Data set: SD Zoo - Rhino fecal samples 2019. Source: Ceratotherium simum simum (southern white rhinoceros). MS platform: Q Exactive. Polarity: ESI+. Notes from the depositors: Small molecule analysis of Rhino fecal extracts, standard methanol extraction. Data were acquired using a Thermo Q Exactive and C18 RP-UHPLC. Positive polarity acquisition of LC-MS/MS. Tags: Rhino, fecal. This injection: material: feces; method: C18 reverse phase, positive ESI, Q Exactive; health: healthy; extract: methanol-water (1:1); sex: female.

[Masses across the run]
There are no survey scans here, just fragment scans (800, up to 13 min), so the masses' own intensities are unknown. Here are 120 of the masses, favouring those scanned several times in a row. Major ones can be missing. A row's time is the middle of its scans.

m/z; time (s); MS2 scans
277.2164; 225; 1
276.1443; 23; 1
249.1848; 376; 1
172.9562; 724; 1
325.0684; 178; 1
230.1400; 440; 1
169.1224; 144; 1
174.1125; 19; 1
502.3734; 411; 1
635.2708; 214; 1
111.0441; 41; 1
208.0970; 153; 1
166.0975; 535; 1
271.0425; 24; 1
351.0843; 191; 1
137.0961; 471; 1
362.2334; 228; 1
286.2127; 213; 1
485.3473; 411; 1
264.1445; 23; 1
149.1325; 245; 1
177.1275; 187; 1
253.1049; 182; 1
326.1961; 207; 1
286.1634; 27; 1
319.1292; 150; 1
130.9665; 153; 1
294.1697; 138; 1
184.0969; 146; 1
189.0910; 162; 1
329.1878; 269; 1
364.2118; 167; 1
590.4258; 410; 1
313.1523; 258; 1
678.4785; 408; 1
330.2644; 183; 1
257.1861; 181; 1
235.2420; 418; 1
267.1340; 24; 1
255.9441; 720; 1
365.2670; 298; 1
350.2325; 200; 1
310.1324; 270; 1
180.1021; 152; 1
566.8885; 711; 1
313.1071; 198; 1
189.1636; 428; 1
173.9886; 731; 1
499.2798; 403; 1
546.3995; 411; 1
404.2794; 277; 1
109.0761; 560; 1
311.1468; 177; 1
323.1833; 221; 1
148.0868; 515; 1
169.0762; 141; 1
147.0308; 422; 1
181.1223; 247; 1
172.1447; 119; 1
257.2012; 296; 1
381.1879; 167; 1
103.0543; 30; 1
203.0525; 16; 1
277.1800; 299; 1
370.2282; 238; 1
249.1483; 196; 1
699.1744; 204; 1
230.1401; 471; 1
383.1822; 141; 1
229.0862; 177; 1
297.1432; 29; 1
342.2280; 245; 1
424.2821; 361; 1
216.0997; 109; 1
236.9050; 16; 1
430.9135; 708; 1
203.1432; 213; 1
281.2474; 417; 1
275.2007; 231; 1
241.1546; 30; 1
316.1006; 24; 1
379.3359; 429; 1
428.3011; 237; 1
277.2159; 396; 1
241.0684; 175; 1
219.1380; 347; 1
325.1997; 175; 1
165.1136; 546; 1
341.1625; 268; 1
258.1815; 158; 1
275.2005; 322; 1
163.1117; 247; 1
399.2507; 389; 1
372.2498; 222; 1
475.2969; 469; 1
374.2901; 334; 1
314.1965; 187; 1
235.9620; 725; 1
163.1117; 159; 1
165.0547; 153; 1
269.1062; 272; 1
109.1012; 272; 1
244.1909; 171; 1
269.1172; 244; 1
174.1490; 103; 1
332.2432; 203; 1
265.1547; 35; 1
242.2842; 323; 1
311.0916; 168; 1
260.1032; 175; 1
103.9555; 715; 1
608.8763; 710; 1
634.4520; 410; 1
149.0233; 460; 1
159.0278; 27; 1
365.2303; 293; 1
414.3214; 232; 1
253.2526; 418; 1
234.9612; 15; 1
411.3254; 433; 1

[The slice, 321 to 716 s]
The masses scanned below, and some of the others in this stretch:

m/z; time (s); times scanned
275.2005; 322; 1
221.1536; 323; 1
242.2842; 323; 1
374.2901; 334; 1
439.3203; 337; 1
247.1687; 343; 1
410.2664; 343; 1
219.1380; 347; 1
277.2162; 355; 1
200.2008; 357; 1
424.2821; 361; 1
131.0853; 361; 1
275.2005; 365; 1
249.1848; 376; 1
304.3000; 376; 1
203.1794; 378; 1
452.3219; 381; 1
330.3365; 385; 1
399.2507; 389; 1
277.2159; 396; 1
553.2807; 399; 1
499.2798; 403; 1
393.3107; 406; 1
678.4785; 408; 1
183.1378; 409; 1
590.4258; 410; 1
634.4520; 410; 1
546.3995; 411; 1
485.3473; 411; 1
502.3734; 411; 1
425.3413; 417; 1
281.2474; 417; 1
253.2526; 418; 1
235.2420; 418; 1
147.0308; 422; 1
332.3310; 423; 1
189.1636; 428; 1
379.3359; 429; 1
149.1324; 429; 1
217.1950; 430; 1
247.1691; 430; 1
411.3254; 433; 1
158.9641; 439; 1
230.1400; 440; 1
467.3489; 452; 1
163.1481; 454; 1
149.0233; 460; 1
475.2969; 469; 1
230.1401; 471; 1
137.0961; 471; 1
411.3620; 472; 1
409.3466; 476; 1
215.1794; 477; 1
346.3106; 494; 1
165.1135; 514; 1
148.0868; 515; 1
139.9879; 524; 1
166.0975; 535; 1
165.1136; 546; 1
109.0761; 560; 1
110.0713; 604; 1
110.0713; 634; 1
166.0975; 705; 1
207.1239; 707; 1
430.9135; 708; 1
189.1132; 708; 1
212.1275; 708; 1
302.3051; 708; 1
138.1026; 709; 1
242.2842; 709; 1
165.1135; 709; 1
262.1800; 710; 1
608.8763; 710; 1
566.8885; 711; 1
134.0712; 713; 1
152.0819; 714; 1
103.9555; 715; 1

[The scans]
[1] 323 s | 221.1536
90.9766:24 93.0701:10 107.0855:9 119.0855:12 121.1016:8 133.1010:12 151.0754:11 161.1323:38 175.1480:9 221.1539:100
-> Ion formula C14H21O2+; adduct and structure open.
Peak assignments: 221.1539: precursor | 175.1480: C13H19+ (loss of CH2O2) | 161.1323: C12H17+ (loss of C2H4O2) | 151.0754: C9H11O2+ (loss of C5H10) | 133.1010: C10H13+ (loss of C4H8O2) | 121.1016: C9H13+ | 119.0855: C9H11+ | 107.0855: C8H11+ | 93.0701: C7H9+

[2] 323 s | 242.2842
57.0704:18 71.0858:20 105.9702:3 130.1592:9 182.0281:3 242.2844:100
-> Ion formula C16H36N+; adduct and structure open. Likely class: Organonitrogen compounds.
Peak assignments: 242.2844: precursor | 130.1592: C8H20N+ | 71.0858: C5H11+ | 57.0704: C4H9+

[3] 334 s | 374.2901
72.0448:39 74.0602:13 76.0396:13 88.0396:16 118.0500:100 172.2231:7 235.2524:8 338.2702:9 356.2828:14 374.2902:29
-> Ion C20H40NO5+, likely [M+H]+ of C20H39NO5; structure open.
Peak assignments: 374.2902: precursor | 338.2702: C20H36NO3+ (loss of 2 H2O) | 118.0500: C4H8NO3+ | 88.0396: C3H6NO2+ | 76.0396: C2H6NO2+ | 74.0602: C3H8NO+ | 72.0448: C3H6NO+

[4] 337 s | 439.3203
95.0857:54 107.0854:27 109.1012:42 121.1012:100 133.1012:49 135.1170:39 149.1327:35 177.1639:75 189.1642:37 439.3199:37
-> Ion formula C29H43O3+; adduct and structure open.
Peak assignments: 439.3199: precursor | 189.1642: C14H21+ | 177.1639: C13H21+ | 149.1327: C11H17+ | 135.1170: C10H15+ | 133.1012: C10H13+ | 121.1012: C9H13+ | 109.1012: C8H13+ | 107.0854: C8H11+ | 95.0857: C7H11+

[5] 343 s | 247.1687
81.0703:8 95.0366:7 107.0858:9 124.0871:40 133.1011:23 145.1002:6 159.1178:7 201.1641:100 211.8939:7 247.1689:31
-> Ion C16H23O2+, likely [M+H]+ of C16H22O2; structure open.
Peak assignments: 247.1689: precursor | 201.1641: C15H21+ (loss of CH2O2) | 159.1178: C12H15+ (loss of C4H8O2) | 133.1011: C10H13+ | 107.0858: C8H11+ | 81.0703: C6H9+

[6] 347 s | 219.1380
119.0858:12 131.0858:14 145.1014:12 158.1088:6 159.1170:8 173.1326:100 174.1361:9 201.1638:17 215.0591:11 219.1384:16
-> Ion formula C14H19O2+; adduct and structure open.
Peak assignments: 219.1384: precursor | 173.1326: C13H17+ (loss of CH2O2) | 159.1170: C12H15+ (loss of C2H4O2) | 145.1014: C11H13+ (loss of C3H6O2) | 131.0858: C10H11+ (loss of C4H8O2) | 119.0858: C9H11+

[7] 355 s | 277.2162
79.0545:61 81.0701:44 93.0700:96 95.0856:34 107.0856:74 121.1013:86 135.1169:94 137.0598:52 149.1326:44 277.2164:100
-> Ion formula C18H29O2+; adduct and structure open.
Peak assignments: 277.2164: precursor | 149.1326: C11H17+ | 137.0598: C8H9O2+ | 135.1169: C10H15+ | 121.1013: C9H13+ | 107.0856: C8H11+ | 95.0856: C7H11+ | 93.0700: C7H9+ | 81.0701: C6H9+ | 79.0545: C6H7+

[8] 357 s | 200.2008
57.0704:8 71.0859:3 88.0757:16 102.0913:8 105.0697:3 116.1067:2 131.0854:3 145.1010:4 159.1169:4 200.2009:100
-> Ion C12H26NO+, likely [M+H]+ of C12H25NO; structure open. Likely class: Fatty Acyls.
Ranked candidates for C12H25NO [M+H]+: 0.38 Dodecanamide, CCCCCCCCCCCC(N)=O | 0.06 N,N-Dimethyldecanamide, CCCCCCCCCC(=O)N(C)C | 0.56 something else
Peak assignments: 200.2009: precursor | 116.1067: C6H14NO+ (loss of C6H12) | 102.0913: C5H12NO+ (loss of C7H14) | 88.0757: C4H10NO+ | 71.0859: C5H11+ | 57.0704: C4H9+

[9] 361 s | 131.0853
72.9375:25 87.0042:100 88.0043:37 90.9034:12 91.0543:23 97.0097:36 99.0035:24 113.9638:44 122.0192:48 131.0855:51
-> Best ion formula, uncertain: C10H11+. Much of the strong signal is not assigned to this ion.

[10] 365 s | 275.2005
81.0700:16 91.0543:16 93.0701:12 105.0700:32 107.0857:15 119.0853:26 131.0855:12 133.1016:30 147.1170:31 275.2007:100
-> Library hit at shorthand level: FA 18:4;O | C18H28O3 | [M+H-H2O]+. Class: fatty acid.
Peak assignments: 275.2007: precursor | 147.1170: C11H15+ | 133.1016: C10H13+ | 131.0855: C10H11+ | 119.0853: C9H11+ | 107.0857: C8H11+ | 105.0700: C8H9+ | 93.0701: C7H9+ | 91.0543: C7H7+ | 81.0700: C6H9+

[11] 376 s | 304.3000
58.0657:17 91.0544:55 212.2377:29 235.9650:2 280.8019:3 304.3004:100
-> Benzododecinium, CCCCCCCCCCCC[N+](C)(C)Cc1ccccc1 or a close isomer (C21H38N, [M]+). Likely class: Benzene and substituted derivatives.
Peak assignments: 304.3004: precursor | 212.2377: C14H30N+ (loss of C7H8) | 91.0544: C7H7+ | 58.0657: C3H8N+

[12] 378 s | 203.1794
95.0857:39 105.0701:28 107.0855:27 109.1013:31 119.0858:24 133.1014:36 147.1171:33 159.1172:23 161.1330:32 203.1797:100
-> Ion formula C15H23+; adduct and structure open.
Peak assignments: 203.1797: precursor | 161.1330: C12H17+ (loss of C3H6) | 159.1172: C12H15+ (loss of C3H8) | 147.1171: C11H15+ (loss of C4H8) | 133.1014: C10H13+ (loss of C5H10) | 119.0858: C9H11+ (loss of C6H12) | 109.1013: C8H13+ (loss of C7H10) | 107.0855: C8H11+ (loss of C7H12) | 105.0701: C8H9+ (loss of C7H14) | 95.0857: C7H11+

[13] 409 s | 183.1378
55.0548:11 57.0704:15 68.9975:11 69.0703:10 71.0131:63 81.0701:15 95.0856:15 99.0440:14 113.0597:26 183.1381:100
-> Ion C11H19O2+, likely [M+H]+ of C11H18O2; structure open.
Ranked candidates for C11H18O2 [M+H]+: 0.18 2-hexyl-2,3-dihydropyran-4-one, CCCCCCC1CC(=O)C=CO1 | 0.04 4-hexyl-3-hydroxycyclopent-2-en-1-one, CCCCCCC1CC(=O)C=C1O | 0.04 3-methyl-2-pentyl-2,3-dihydropyran-4-one, CCCCCC1OC=CC(=O)C1C | 0.04 2-methyl-2-pentyl-3H-pyran-4-one, CCCCCC1(C)CC(=O)C=CO1 | 0.70 something else
Peak assignments: 183.1381: precursor | 113.0597: C6H9O2+ (loss of C5H10) | 99.0440: C5H7O2+ (loss of C6H12) | 95.0856: C7H11+ (loss of C4H8O2) | 81.0701: C6H9+ | 71.0131: C3H3O2+ | 69.0703: C5H9+ | 68.9975: C3HO2+ | 57.0704: C4H9+ | 55.0548: C4H7+

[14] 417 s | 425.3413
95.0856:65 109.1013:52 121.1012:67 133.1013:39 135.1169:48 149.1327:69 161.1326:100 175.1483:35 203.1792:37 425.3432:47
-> Ion formula C29H45O2+; adduct and structure open.
Peak assignments: 425.3432: precursor | 203.1792: C15H23+ | 175.1483: C13H19+ | 161.1326: C12H17+ | 149.1327: C11H17+ | 135.1169: C10H15+ | 133.1013: C10H13+ | 121.1012: C9H13+ | 109.1013: C8H13+ | 95.0856: C7H11+

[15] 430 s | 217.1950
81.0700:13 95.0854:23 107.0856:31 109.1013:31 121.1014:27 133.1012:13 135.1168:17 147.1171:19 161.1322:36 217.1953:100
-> Ion formula C16H25+; adduct and structure open.
Peak assignments: 217.1953: precursor | 161.1322: C12H17+ (loss of C4H8) | 147.1171: C11H15+ (loss of C5H10) | 135.1168: C10H15+ (loss of C6H10) | 133.1012: C10H13+ (loss of C6H12) | 121.1014: C9H13+ (loss of C7H12) | 109.1013: C8H13+ | 107.0856: C8H11+ | 95.0854: C7H11+ | 81.0700: C6H9+

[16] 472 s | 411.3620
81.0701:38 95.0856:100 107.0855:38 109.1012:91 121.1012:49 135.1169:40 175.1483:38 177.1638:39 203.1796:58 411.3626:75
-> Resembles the [M+H-H2O]+ spectrum of Beta-Boswellic acid (CC1CCC2(C)CCC3(C)C(=CCC4C5(C)CCC(O)C(C)(C(=O)O)C5CCC43C)C2C1C, m/z 439.3571); the precursor differs by -CO. 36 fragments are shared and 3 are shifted. That gives C29H47O+. The scaffold is a hypothesis.
Peak assignments: 411.3626: precursor | 203.1796: C15H23+ | 177.1638: C13H21+ | 175.1483: C13H19+ | 135.1169: C10H15+ | 121.1012: C9H13+ | 109.1012: C8H13+ | 107.0855: C8H11+ | 95.0856: C7H11+ | 81.0701: C6H9+

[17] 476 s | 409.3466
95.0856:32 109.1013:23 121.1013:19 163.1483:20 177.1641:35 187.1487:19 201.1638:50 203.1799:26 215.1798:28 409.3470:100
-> Ion formula C29H45O+; adduct and structure open.
Peak assignments: 409.3470: precursor | 215.1798: C16H23+ | 203.1799: C15H23+ | 201.1638: C15H21+ | 187.1487: C14H19+ | 177.1641: C13H21+ | 163.1483: C12H19+ | 121.1013: C9H13+ | 109.1013: C8H13+ | 95.0856: C7H11+

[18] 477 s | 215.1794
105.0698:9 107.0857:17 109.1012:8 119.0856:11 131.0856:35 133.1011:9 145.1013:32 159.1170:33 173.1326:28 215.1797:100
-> Ion formula C16H23+; adduct and structure open.
Peak assignments: 215.1797: precursor | 173.1326: C13H17+ (loss of C3H6) | 159.1170: C12H15+ (loss of C4H8) | 145.1013: C11H13+ (loss of C5H10) | 133.1011: C10H13+ (loss of C6H10) | 131.0856: C10H11+ (loss of C6H12) | 119.0856: C9H11+ (loss of C7H12) | 109.1012: C8H13+ | 107.0857: C8H11+ | 105.0698: C8H9+

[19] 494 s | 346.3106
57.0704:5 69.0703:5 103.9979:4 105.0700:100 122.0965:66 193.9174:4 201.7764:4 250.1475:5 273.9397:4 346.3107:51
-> Ion C23H40NO+, likely [M+H]+ of C23H39NO; structure open. Likely class: Fatty Acyls.
Ranked candidates for C23H39NO [M+H]+: 0.05 N-(2-phenylethyl)pentadecanamide, CCCCCCCCCCCCCCC(=O)NCCc1ccccc1 | 0.95 something else
Peak assignments: 346.3107: precursor | 122.0965: C8H12N+ | 105.0700: C8H9+ | 69.0703: C5H9+ | 57.0704: C4H9+

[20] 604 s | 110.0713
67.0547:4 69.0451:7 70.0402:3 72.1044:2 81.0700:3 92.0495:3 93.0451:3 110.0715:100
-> Ion formula C5H8N3+; adduct and structure open.
Peak assignments: 110.0715: precursor | 93.0451: C5H5N2+ (loss of NH3) | 69.0451: C3H5N2+ (loss of C2H3N)

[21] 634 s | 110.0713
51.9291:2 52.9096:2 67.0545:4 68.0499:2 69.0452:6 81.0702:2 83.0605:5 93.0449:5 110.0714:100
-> Ion formula C5H8N3+; adduct and structure open.
Peak assignments: 110.0714: precursor | 93.0449: C5H5N2+ (loss of NH3) | 83.0605: C4H7N2+ (loss of HCN) | 69.0452: C3H5N2+ (loss of C2H3N) | 68.0499: C4H6N+ (loss of CH2N2)

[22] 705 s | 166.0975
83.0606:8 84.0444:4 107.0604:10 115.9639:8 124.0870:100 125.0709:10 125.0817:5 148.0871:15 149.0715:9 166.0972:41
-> Ion formula C8H12N3O+; adduct and structure open.
Peak assignments: 166.0972: precursor | 149.0715: C8H9N2O+ (loss of NH3) | 148.0871: C8H10N3+ (loss of H2O) | 125.0709: C6H9N2O+ (loss of C2H3N) | 124.0870: C6H10N3+ (loss of C2H2O) | 107.0604: C6H7N2+ (loss of C2H5NO) | 84.0444: C4H6NO+ (loss of C4H6N2) | 83.0606: C4H7N2+ (loss of C4H5NO)

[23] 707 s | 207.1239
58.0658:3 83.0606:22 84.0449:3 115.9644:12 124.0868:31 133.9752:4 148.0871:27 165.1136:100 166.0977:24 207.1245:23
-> Ion formula C10H15N4O+; adduct and structure open.
Peak assignments: 207.1245: precursor | 166.0977: C8H12N3O+ (loss of C2H3N) | 165.1136: C8H13N4+ (loss of C2H2O) | 148.0871: C8H10N3+ (loss of C2H5NO) | 124.0868: C6H10N3+ (loss of C4H5NO) | 83.0606: C4H7N2+

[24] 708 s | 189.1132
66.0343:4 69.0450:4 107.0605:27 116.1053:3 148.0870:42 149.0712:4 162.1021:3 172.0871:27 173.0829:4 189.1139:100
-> Ion formula C10H13N4+; adduct and structure open.
Peak assignments: 189.1139: precursor | 173.0829: C9H9N4+ (loss of CH4) | 172.0871: C10H10N3+ (loss of NH3) | 162.1021: C9H12N3+ (loss of HCN) | 148.0870: C8H10N3+ (loss of C2H3N) | 107.0605: C6H7N2+ (loss of C4H6N2) | 69.0450: C3H5N2+ | 66.0343: C4H4N+

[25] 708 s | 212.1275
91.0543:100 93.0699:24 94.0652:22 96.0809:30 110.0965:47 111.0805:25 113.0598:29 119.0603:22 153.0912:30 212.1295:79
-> Ion formula C11H18NO3+; adduct and structure open.
Peak assignments: 212.1295: precursor | 153.0912: C9H13O2+ (loss of C2H5NO) | 113.0598: C6H9O2+ (loss of C5H9NO) | 111.0805: C7H11O+ | 110.0965: C7H12N+ | 96.0809: C6H10N+ | 94.0652: C6H8N+ | 93.0699: C7H9+ | 91.0543: C7H7+

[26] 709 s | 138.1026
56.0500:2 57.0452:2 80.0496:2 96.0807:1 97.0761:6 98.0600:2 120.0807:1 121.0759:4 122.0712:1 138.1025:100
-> Ion formula C7H12N3+; adduct and structure open.
Peak assignments: 138.1025: precursor | 122.0712: C6H8N3+ (loss of CH4) | 121.0759: C7H9N2+ (loss of NH3) | 97.0761: C5H9N2+ (loss of C2H3N) | 96.0807: C6H10N+ (loss of CH2N2) | 80.0496: C5H6N+ (loss of C2H6N2) | 57.0452: C2H5N2+ (loss of C5H7N) | 56.0500: C3H6N+ (loss of C4H6N2)

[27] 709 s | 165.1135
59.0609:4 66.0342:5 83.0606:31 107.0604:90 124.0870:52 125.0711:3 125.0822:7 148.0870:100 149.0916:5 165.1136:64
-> Ion formula C8H13N4+; adduct and structure open.
Peak assignments: 165.1136: precursor | 148.0870: C8H10N3+ (loss of NH3) | 125.0822: C5H9N4+ (loss of C3H4) | 124.0870: C6H10N3+ (loss of C2H3N) | 107.0604: C6H7N2+ (loss of C2H6N2) | 83.0606: C4H7N2+ (loss of C4H6N2) | 66.0342: C4H4N+ (loss of C4H9N3) | 59.0609: C2H7N2+

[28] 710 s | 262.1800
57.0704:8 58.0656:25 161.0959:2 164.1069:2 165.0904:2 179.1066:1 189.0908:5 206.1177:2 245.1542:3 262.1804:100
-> Ion formula C16H24NO2+; adduct and structure open.
Peak assignments: 262.1804: precursor | 245.1542: C16H21O2+ (loss of NH3) | 206.1177: C12H16NO2+ (loss of C4H8) | 189.0908: C12H13O2+ (loss of C4H11N) | 179.1066: C11H15O2+ (loss of C5H9N) | 165.0904: C10H13O2+ (loss of C6H11N) | 164.1069: C10H14NO+ (loss of C6H10O) | 161.0959: C11H13O+ | 58.0656: C3H8N+ | 57.0704: C4H9+

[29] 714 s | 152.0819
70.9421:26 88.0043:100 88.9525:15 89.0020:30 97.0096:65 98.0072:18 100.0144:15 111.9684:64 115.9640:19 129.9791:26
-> Best ion formula, uncertain: C7H10N3O+. Much of the strong signal is not assigned to this ion.

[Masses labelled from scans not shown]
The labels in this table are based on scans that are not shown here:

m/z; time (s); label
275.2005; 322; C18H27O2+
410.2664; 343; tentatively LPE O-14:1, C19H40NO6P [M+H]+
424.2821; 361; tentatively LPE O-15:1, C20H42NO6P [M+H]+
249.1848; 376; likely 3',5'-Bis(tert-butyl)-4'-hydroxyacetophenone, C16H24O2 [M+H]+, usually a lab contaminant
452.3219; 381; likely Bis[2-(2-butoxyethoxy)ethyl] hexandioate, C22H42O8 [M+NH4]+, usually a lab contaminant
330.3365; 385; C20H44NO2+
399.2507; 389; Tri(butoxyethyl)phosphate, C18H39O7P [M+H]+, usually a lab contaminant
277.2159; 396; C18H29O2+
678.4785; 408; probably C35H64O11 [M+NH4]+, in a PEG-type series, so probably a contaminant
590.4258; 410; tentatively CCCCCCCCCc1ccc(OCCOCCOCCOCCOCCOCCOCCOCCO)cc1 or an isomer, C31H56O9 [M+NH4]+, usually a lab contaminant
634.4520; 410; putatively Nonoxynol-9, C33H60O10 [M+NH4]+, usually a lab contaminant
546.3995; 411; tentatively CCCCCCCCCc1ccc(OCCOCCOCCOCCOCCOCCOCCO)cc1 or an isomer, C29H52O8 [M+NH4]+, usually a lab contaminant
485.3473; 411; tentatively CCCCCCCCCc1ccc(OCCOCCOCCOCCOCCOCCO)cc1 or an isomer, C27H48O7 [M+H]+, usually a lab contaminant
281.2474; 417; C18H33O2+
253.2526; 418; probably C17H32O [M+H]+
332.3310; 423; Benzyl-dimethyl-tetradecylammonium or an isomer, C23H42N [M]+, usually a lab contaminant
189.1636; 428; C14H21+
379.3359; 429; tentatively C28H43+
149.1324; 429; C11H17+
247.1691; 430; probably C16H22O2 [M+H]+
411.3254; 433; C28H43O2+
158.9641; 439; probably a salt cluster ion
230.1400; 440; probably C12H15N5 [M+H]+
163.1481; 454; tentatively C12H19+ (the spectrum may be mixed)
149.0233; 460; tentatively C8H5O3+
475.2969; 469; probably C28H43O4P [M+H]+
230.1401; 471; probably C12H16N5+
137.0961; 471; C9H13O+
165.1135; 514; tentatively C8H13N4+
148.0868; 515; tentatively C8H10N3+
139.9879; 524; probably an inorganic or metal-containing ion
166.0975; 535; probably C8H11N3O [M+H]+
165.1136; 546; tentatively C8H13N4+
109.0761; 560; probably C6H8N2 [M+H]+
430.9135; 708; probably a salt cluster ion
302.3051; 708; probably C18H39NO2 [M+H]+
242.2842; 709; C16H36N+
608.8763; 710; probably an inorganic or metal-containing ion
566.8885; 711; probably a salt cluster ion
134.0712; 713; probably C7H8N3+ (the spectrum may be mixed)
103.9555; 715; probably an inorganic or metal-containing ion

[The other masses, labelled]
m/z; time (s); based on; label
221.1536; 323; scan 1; C14H21O2+
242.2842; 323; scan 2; C16H36N+
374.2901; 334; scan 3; probably C20H39NO5 [M+H]+
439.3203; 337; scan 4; C29H43O3+
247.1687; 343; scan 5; probably C16H22O2 [M+H]+
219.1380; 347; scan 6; C14H19O2+
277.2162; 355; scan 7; C18H29O2+
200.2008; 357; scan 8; probably C12H25NO [M+H]+
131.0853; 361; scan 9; tentatively C10H11+ (the spectrum may be mixed)
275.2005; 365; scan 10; putatively FA 18:4;O, C18H28O3 [M+H-H2O]+
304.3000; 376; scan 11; Benzododecinium or an isomer, C21H38N [M]+, usually a lab contaminant
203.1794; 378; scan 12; C15H23+
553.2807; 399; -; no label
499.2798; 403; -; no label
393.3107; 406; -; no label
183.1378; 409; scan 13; probably C11H18O2 [M+H]+
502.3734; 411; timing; probably [M+NH4]+ of the molecule that gives 485.3473 (tentatively CCCCCCCCCc1ccc(OCCOCCOCCOCCOCCOCCO)cc1 or an isomer), usually a lab contaminant
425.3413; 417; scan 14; C29H45O2+
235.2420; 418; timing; probably [M+H-H2O]+ of the molecule that gives 253.2526 (C17H32O)
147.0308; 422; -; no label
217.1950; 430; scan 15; C16H25+
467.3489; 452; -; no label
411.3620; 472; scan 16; C29H47O+
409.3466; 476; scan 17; C29H45O+
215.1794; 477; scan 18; C16H23+
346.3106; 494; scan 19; probably C23H39NO [M+H]+
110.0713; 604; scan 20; C5H8N3+
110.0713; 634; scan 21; C5H8N3+
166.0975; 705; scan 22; C8H12N3O+
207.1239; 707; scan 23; C10H15N4O+
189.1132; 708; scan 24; C10H13N4+
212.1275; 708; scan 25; C11H18NO3+
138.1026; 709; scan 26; C7H12N3+
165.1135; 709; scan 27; C8H13N4+
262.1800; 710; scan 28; C16H24NO2+
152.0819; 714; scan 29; tentatively C7H10N3O+ (the spectrum may be mixed)

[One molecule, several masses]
- At 411 s, 2 masses probably come from one molecule, tentatively CCCCCCCCCc1ccc(OCCOCCOCCOCCOCCOCCO)cc1 or an isomer (C27H48O7), usually a lab contaminant: 485.3473 [M+H]+ and 502.3734 [M+NH4]+.
- At 418 s, 2 masses probably come from one molecule, C17H32O: 253.2526 [M+H]+ and 235.2420 [M+H-H2O]+.